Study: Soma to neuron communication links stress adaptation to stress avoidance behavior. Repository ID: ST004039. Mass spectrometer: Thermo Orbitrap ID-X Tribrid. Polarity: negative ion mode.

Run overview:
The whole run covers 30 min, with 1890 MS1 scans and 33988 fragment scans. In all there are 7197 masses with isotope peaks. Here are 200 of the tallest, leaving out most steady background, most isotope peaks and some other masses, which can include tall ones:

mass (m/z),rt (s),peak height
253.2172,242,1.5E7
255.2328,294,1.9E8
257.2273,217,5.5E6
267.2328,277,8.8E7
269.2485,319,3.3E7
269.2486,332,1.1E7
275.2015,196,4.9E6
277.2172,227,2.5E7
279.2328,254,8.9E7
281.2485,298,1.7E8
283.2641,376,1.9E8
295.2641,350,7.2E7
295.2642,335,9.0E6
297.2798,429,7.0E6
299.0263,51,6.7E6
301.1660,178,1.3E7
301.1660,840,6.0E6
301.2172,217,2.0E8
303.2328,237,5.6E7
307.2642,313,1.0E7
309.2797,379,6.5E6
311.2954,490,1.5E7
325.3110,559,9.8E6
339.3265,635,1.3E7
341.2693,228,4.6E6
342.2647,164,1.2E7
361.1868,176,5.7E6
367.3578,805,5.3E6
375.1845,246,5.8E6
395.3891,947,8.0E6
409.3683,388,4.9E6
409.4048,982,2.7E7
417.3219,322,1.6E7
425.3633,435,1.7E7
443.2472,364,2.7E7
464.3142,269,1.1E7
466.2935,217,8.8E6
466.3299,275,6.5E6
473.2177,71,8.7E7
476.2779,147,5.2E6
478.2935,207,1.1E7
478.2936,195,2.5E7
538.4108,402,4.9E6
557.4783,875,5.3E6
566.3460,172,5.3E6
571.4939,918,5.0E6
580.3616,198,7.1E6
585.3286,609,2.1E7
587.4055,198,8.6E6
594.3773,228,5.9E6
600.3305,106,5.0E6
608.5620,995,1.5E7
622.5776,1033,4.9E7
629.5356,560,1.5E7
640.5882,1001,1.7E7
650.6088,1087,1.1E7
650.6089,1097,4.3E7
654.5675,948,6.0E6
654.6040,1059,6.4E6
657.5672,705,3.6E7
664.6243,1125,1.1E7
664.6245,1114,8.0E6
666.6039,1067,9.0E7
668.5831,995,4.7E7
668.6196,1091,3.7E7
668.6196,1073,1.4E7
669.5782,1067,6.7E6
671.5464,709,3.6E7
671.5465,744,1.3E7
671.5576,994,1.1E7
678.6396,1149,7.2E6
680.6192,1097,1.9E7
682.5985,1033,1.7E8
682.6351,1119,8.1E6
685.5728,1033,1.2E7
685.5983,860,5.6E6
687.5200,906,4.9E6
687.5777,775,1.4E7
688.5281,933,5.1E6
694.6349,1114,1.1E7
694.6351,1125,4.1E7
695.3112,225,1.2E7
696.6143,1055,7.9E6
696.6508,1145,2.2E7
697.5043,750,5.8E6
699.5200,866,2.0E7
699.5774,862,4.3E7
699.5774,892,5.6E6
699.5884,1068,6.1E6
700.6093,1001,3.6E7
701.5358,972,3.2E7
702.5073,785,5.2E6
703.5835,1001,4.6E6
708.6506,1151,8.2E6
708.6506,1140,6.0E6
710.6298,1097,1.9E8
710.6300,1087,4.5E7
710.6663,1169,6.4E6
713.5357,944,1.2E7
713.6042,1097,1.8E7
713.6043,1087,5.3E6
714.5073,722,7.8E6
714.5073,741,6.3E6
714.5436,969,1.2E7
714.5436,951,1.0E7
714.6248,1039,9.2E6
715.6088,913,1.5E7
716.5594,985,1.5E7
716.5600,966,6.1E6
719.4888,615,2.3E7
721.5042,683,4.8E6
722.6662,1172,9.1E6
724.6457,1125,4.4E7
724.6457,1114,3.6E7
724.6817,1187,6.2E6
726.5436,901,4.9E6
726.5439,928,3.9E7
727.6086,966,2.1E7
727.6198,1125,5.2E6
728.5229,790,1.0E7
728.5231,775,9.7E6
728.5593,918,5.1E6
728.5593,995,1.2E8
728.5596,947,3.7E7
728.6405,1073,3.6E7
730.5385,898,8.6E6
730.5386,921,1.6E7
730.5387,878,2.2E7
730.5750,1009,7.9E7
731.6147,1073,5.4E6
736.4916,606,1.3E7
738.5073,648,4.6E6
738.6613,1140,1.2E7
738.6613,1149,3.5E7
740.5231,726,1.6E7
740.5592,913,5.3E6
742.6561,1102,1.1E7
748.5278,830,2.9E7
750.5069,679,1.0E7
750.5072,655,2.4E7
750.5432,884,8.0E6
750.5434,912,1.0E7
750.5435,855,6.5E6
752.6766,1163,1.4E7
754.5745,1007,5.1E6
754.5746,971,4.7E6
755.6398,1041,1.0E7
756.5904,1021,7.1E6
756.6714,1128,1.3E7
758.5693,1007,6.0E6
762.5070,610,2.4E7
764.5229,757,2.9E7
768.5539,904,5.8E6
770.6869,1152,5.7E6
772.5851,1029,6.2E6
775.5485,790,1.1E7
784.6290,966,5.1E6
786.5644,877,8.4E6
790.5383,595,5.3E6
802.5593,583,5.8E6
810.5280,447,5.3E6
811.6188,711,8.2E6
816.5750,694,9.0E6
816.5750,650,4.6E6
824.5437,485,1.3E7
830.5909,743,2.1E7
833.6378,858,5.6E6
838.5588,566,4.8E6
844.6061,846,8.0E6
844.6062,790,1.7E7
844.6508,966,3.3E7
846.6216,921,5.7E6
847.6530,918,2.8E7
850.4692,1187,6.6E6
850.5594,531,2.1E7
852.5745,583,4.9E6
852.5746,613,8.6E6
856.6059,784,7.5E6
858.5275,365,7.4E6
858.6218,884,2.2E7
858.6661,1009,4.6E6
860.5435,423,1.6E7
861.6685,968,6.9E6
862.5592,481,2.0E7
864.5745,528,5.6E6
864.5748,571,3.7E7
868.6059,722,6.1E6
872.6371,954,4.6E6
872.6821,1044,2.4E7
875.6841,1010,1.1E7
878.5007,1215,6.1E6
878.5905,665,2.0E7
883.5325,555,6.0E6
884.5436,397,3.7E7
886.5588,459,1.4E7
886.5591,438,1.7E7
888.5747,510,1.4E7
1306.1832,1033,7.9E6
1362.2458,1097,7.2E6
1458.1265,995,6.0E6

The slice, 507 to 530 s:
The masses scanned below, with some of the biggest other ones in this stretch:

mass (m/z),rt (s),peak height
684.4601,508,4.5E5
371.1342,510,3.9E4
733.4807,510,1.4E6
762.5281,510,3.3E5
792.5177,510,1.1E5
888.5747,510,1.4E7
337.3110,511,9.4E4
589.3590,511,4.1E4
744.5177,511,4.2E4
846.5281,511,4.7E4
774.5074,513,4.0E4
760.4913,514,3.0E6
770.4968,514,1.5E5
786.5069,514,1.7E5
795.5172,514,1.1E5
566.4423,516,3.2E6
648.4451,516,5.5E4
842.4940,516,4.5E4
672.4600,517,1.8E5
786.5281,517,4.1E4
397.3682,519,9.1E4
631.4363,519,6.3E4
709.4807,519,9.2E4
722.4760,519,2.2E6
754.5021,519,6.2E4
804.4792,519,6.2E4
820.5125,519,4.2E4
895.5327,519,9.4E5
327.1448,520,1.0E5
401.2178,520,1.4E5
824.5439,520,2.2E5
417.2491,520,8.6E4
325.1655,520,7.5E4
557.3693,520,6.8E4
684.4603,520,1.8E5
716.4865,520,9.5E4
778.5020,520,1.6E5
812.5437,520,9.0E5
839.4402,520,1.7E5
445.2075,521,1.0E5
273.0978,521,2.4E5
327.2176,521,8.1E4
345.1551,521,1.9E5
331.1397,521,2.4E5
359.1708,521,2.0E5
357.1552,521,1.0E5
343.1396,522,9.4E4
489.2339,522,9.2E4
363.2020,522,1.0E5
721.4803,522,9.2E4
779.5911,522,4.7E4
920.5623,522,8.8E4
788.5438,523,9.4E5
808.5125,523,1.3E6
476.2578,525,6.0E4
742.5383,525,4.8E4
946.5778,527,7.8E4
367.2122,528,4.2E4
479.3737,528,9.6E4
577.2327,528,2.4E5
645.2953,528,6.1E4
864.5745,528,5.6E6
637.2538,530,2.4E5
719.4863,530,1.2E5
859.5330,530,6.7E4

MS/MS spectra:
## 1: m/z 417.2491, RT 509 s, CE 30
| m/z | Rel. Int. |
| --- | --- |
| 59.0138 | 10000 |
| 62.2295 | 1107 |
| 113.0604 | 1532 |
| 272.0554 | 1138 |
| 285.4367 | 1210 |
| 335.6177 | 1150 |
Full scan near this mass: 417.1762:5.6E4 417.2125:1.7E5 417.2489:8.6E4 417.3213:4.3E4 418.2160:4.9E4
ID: The ion is C21H37O8-. Estimated probability 0.94. The spectrum may be mixed.
Peak formulas, by exact mass:
59.0138: C2H3O2-
113.0604: C6H9O2-

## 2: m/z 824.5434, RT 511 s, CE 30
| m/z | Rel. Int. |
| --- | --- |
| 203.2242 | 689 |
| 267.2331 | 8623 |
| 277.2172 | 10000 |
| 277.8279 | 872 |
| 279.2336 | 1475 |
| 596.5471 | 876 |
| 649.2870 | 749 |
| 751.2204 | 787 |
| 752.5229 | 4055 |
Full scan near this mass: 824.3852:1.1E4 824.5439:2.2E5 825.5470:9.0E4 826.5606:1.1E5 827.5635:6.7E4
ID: Ion C45H79NO10P-, likely [M+HCOO]- of C44H78NO8P; structure open. Estimated probability 0.87. Class: Glycerophospholipids.
Peak formulas, by exact mass:
267.2331: C17H31O2-
277.2172: C18H29O2-
279.2336: C18H31O2-
752.5229: C42H75NO8P- (C3H4O2 lost)

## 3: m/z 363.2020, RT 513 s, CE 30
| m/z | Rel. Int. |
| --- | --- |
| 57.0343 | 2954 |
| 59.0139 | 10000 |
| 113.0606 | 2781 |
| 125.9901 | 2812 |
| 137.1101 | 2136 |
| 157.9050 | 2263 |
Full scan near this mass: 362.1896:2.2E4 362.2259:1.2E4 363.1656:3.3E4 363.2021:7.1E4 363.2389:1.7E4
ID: Ion formula probably C17H31O8-. Estimated probability 0.83.
Peak formulas, by exact mass:
57.0343: C3H5O-
59.0139: C2H3O2-
113.0606: C6H9O2-

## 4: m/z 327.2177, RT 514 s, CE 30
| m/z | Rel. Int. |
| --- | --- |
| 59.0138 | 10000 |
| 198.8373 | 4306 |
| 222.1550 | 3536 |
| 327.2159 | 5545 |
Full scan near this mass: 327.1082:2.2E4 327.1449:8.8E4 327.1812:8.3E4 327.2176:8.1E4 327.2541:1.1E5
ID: Ion formula probably C18H31O5-. This scan alone may not settle the call. Estimated probability 0.77. The spectrum may be mixed.
Peak formulas, by exact mass:
59.0138: C2H3O2-
327.2159: precursor

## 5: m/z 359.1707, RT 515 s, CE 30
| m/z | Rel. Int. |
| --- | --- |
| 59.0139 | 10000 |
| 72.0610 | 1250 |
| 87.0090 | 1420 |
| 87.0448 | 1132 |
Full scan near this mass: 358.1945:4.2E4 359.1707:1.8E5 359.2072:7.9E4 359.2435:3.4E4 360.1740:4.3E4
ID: The ion is C17H27O8-. Estimated probability 0.97.
Peak formulas, by exact mass:
59.0139: C2H3O2-
87.0090: C3H3O3-
87.0448: C4H7O2-

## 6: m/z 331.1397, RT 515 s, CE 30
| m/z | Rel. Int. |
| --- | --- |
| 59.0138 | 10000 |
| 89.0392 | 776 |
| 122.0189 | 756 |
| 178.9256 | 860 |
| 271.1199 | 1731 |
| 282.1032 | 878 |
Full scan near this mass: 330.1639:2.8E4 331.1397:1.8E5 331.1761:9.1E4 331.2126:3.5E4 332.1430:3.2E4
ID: Ion formula probably C15H23O8-. Estimated probability 0.74.
Peak formulas, by exact mass:
59.0138: C2H3O2-
89.0392: C7H5-

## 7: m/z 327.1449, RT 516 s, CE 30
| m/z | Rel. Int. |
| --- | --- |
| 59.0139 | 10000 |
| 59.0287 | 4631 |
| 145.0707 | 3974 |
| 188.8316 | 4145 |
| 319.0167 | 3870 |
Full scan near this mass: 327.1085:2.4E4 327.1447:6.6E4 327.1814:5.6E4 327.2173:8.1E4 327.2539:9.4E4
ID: Ion formula probably C16H23O7-. This scan alone may not settle the call. The spectrum may be mixed.

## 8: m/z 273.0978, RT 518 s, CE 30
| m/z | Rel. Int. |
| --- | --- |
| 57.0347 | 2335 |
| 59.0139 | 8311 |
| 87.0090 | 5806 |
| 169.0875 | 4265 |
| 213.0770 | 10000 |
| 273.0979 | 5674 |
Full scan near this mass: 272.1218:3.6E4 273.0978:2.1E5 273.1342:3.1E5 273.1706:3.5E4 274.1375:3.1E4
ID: The ion is C12H17O7-. Estimated probability 0.99.
Peak formulas, by exact mass:
57.0347: C3H5O-
59.0139: C2H3O2-
87.0090: C3H3O3-
169.0875: C9H13O3-
213.0770: C10H13O5- (C2H4O2 lost)
273.0979: precursor

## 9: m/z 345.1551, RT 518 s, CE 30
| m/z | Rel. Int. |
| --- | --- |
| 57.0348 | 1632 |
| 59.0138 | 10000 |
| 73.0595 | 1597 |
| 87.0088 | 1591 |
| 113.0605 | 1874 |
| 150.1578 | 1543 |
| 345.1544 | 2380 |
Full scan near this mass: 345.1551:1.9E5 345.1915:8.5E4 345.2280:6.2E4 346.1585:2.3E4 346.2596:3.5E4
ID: The ion is C16H25O8-. Estimated probability 0.97.
Peak formulas, by exact mass:
57.0348: C3H5O-
59.0138: C2H3O2-
87.0088: C3H3O3-
113.0605: C6H9O2-
345.1544: precursor

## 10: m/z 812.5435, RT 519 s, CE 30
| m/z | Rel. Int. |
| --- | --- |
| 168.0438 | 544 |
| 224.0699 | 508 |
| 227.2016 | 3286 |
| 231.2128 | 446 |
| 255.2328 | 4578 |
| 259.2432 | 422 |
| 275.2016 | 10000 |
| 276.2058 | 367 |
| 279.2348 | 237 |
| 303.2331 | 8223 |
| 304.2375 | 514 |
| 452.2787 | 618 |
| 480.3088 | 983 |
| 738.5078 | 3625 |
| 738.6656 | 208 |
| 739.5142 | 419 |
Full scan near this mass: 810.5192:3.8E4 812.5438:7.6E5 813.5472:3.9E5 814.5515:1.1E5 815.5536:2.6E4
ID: phosphatidylcholine; PC 34:4; C42H76NO8P; [M+CH3COO]-.
Peak formulas, by exact mass:
168.0438: C4H11NO4P-
224.0699: C7H15NO5P-
227.2016: C14H27O2-
255.2328: C16H31O2-
259.2432: C19H31-
275.2016: C18H27O2-
303.2331: C20H31O2-
452.2787: C21H43NO7P-
480.3088: C23H47NO7P-
738.5078: C41H73NO8P- (C3H6O2 lost)

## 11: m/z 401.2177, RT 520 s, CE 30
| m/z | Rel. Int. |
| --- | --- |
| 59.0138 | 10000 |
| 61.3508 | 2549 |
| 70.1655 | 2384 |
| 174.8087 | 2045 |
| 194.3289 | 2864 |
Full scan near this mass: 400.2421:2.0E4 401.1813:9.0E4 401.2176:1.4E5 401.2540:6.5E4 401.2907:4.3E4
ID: The ion is C20H33O8-. This scan alone may not settle the call. Estimated probability 0.98. The spectrum may be mixed.
Peak formulas, by exact mass:
59.0138: C2H3O2-

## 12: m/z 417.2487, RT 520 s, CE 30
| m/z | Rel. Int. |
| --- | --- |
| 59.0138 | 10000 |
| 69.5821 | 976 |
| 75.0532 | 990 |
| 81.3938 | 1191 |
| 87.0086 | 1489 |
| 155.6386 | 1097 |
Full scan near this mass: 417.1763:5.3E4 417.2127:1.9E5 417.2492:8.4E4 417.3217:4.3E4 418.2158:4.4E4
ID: Ion formula probably C21H37O8-. Estimated probability 0.80. The spectrum may be mixed.
Peak formulas, by exact mass:
59.0138: C2H3O2-
87.0086: C3H3O3-

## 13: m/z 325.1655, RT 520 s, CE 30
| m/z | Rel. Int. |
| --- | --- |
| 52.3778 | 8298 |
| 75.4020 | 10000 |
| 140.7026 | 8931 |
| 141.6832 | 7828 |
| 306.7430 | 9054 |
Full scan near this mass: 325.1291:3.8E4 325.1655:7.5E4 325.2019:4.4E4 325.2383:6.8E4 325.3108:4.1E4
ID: Ion formula probably C17H25O6-. Another ion of the same compound would help confirm this. The spectrum may be mixed.

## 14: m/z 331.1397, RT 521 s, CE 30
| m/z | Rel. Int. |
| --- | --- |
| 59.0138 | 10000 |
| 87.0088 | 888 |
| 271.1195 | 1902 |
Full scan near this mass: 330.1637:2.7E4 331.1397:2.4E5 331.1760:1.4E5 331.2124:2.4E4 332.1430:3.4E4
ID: The ion is C15H23O8-. Estimated probability 0.99.
Peak formulas, by exact mass:
59.0138: C2H3O2-
87.0088: C3H3O3-
271.1195: C13H19O6- (C2H4O2 lost)

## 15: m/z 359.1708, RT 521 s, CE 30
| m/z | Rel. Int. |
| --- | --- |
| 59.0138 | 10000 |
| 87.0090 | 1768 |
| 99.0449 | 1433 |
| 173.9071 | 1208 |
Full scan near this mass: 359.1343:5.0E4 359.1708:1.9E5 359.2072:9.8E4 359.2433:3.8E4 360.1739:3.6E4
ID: The ion is C17H27O8-. Estimated probability 0.97.
Peak formulas, by exact mass:
59.0138: C2H3O2-
87.0090: C3H3O3-
99.0449: C5H7O2-

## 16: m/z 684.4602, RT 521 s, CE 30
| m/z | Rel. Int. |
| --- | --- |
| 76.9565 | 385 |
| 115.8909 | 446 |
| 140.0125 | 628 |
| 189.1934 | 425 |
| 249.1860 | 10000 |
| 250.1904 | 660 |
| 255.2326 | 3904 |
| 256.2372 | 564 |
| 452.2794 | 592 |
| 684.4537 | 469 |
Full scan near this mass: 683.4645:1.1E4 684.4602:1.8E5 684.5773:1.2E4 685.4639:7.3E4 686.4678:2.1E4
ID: phosphatidylethanolamine; PE 16:0_16:3; C37H68NO8P; [M-H]-.
Peak formulas, by exact mass:
140.0125: C2H7NO4P-
249.1860: C16H25O2-
255.2326: C16H31O2-
452.2794: C21H43NO7P-
684.4537: precursor

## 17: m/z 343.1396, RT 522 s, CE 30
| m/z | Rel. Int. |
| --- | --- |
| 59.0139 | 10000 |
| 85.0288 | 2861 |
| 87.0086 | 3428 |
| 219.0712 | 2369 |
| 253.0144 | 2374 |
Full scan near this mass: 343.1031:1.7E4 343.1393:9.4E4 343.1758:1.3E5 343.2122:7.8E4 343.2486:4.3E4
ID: The ion is C16H23O8-. Estimated probability 0.92.
Peak formulas, by exact mass:
59.0139: C2H3O2-
85.0288: C4H5O2-
87.0086: C3H3O3-

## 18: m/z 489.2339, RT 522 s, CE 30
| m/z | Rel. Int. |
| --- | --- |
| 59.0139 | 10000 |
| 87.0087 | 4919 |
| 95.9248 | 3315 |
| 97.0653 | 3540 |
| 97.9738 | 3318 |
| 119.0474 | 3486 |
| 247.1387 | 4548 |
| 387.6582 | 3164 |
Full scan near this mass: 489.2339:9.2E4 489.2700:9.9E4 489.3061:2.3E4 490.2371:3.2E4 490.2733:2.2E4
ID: Ion formula probably C23H37O11-. This scan alone may not settle the call. Estimated probability 0.71. The spectrum may be mixed.
Peak formulas, by exact mass:
59.0139: C2H3O2-
87.0087: C3H3O3-
97.0653: C6H9O-

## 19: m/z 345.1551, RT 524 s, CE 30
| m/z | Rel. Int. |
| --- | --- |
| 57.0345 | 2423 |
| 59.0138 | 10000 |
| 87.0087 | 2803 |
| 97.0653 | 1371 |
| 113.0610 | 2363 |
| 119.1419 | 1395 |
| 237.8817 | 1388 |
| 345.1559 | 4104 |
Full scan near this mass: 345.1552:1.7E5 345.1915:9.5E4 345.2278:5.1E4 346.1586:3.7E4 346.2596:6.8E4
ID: The ion is C16H25O8-. Estimated probability 0.97.
Peak formulas, by exact mass:
57.0345: C3H5O-
59.0138: C2H3O2-
87.0087: C3H3O3-
97.0653: C6H9O-
113.0610: C6H9O2-
345.1559: precursor

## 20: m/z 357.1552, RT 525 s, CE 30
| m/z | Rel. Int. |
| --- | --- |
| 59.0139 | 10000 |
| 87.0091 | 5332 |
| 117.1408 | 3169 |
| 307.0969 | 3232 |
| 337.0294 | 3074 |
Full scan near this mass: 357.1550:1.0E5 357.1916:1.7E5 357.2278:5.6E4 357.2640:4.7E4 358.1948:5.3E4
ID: Ion formula probably C17H25O8-. Estimated probability 0.85. The spectrum may be mixed.
Peak formulas, by exact mass:
59.0139: C2H3O2-
87.0091: C3H3O3-

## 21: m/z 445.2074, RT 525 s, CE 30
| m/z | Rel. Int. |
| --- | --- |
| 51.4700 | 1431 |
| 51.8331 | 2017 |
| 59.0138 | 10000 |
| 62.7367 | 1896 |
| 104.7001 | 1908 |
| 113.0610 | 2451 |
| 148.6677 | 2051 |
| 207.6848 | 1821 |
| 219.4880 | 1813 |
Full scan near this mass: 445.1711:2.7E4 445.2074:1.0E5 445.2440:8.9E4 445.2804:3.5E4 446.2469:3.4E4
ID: Ion formula probably C21H33O10-. Some main peaks are unassigned, so the spectrum may be mixed. The spectrum may be mixed.

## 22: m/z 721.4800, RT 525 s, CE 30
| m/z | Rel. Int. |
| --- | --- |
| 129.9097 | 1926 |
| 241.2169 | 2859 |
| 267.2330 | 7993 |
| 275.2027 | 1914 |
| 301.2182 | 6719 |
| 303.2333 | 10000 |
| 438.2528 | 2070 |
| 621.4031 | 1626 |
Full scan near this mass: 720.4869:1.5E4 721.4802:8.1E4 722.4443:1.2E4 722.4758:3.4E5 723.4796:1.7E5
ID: Ion C41H70O8P-, likely [M-H]- of C41H71O8P; structure open. Estimated probability 0.94. Class: Glycerophospholipids.
Peak formulas, by exact mass:
241.2169: C15H29O2-
267.2330: C17H31O2-
301.2182: C20H29O2-
303.2333: C20H31O2-
438.2528: C24H39O5P-•
Ranked candidates for C41H71O8P [M-H]-:
CCC=CCC=CCC=CCC=CCCCCCCC(=O)OC(COC(=O)CCCCCCCC=CCCCCCCC)COP(=O)(O)OC, p=0.46
CCC=CCC=CCC=CCC=CCCCCC(=O)OC(COC(=O)CCCCCCCC=CCCCCCCCC)COP(=O)(O)OCC, p=0.03
not listed, p=0.51

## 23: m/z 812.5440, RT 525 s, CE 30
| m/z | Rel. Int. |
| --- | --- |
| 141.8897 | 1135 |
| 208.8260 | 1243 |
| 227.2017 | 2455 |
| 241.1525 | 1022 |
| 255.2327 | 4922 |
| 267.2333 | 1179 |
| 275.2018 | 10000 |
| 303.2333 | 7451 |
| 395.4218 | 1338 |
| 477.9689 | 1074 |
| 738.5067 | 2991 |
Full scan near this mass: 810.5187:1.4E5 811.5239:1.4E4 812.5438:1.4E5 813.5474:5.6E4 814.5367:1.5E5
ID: Level 3: PC 34:4 | C42H76NO8P | [M+CH3COO]-. Sum composition; the individual chains are not resolved.
Peak formulas, by exact mass:
227.2017: C14H27O2-
255.2327: C16H31O2-
267.2333: C17H31O2-
275.2018: C18H27O2-
303.2333: C20H31O2-
738.5067: C41H73NO8P- (C3H6O2 lost)

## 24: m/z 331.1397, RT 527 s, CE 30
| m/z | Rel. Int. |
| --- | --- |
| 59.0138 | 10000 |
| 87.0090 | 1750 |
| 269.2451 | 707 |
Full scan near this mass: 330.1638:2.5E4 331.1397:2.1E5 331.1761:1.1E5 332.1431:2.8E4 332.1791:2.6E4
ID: The ion is C15H23O8-. Estimated probability 0.97.
Peak formulas, by exact mass:
59.0138: C2H3O2-
87.0090: C3H3O3-

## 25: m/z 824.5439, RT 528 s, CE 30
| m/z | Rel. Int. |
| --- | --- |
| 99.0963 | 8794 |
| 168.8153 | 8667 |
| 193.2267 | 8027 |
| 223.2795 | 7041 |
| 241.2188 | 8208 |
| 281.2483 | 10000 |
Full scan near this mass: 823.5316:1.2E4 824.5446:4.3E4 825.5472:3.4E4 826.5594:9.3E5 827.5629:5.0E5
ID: Ion formula probably C45H79NO10P-. Some main peaks are unassigned, so the spectrum may be mixed.

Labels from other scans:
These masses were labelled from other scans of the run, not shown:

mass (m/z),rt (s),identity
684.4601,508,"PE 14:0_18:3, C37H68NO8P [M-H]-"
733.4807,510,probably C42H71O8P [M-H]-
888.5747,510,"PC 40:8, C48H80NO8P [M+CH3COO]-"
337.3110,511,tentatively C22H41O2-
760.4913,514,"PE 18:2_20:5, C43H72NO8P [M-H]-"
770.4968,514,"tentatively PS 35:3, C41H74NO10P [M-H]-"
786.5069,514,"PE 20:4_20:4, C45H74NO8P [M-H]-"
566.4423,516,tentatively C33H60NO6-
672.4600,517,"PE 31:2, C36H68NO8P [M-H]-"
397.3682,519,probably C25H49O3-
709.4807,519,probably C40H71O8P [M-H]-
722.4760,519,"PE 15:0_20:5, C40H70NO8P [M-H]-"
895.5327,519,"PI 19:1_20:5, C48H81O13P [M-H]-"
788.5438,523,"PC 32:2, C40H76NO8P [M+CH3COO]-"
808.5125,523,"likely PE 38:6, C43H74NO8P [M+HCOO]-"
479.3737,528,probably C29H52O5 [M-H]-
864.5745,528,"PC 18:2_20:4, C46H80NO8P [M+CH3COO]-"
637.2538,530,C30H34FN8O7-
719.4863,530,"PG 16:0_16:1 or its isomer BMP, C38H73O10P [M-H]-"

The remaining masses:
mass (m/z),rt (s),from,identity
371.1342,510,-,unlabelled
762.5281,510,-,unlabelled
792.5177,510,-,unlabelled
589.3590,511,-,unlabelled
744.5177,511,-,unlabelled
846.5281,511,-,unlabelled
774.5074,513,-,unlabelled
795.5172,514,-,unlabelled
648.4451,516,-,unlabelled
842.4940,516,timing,probably [M-H+CH3COONa]- of the molecule that gives 760.4913 (PE 18:2_20:5)
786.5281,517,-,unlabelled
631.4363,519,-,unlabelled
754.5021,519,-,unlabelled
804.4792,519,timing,probably [M-H+CH3COONa]- of the molecule that gives 722.4760 (PE 15:0_20:5)
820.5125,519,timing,probably [M-H+HCOONa]- of the molecule that gives 812.5437 (PC 34:4)
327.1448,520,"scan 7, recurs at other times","tentatively C16H23O7- (the spectrum may be mixed) (perhaps background, or a peak's tail)"
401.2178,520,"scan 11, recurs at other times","probably C20H33O8- (the spectrum may be mixed) (perhaps background, or a peak's tail)"
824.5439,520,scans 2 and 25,probably C44H78NO8P [M+HCOO]-
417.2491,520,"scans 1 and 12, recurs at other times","C21H37O8- (the spectrum may be mixed) (perhaps background, or a peak's tail)"
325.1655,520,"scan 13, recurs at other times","tentatively C17H25O6- (the spectrum may be mixed) (perhaps background, or a peak's tail)"
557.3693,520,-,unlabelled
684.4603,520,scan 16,"PE 16:0_16:3, C37H68NO8P [M-H]-"
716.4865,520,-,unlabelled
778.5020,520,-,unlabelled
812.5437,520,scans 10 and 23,"PC 34:4, C42H76NO8P [M+CH3COO]-"
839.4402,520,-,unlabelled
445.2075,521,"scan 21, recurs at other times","tentatively C21H33O10- (the spectrum may be mixed) (perhaps background, or a peak's tail)"
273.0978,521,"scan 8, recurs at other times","C12H17O7- (perhaps background, or a peak's tail)"
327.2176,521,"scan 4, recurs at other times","tentatively C18H31O5- (the spectrum may be mixed) (perhaps background, or a peak's tail)"
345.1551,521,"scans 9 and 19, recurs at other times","C16H25O8- (perhaps background, or a peak's tail)"
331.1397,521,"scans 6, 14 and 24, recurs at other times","tentatively C15H23O8- (perhaps background, or a peak's tail)"
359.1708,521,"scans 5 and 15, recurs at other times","C17H27O8- (perhaps background, or a peak's tail)"
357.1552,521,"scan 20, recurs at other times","tentatively C17H25O8- (the spectrum may be mixed) (perhaps background, or a peak's tail)"
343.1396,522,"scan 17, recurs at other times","C16H23O8- (perhaps background, or a peak's tail)"
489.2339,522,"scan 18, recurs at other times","tentatively C23H37O11- (the spectrum may be mixed) (perhaps background, or a peak's tail)"
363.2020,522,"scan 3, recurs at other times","tentatively C17H31O8- (perhaps background, or a peak's tail)"
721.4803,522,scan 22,probably C41H71O8P [M-H]-
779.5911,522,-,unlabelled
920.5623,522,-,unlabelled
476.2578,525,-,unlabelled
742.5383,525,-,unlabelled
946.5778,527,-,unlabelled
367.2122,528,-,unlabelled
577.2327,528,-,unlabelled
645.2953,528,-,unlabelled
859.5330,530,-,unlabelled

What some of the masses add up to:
- At 514 s, 2 masses probably come from one molecule, PE 18:2_20:5 (C43H72NO8P): 760.4913 [M-H]- and 842.4940 [M-H+CH3COONa]-.
- At 519 s, 2 masses probably come from one molecule, PE 15:0_20:5 (C40H70NO8P): 722.4760 [M-H]- and 804.4792 [M-H+CH3COONa]-.
- At 520 s, 2 masses probably come from one molecule, PC 34:4 (C42H76NO8P): 812.5437 [M+CH3COO]- and 820.5125 [M-H+HCOONa]-.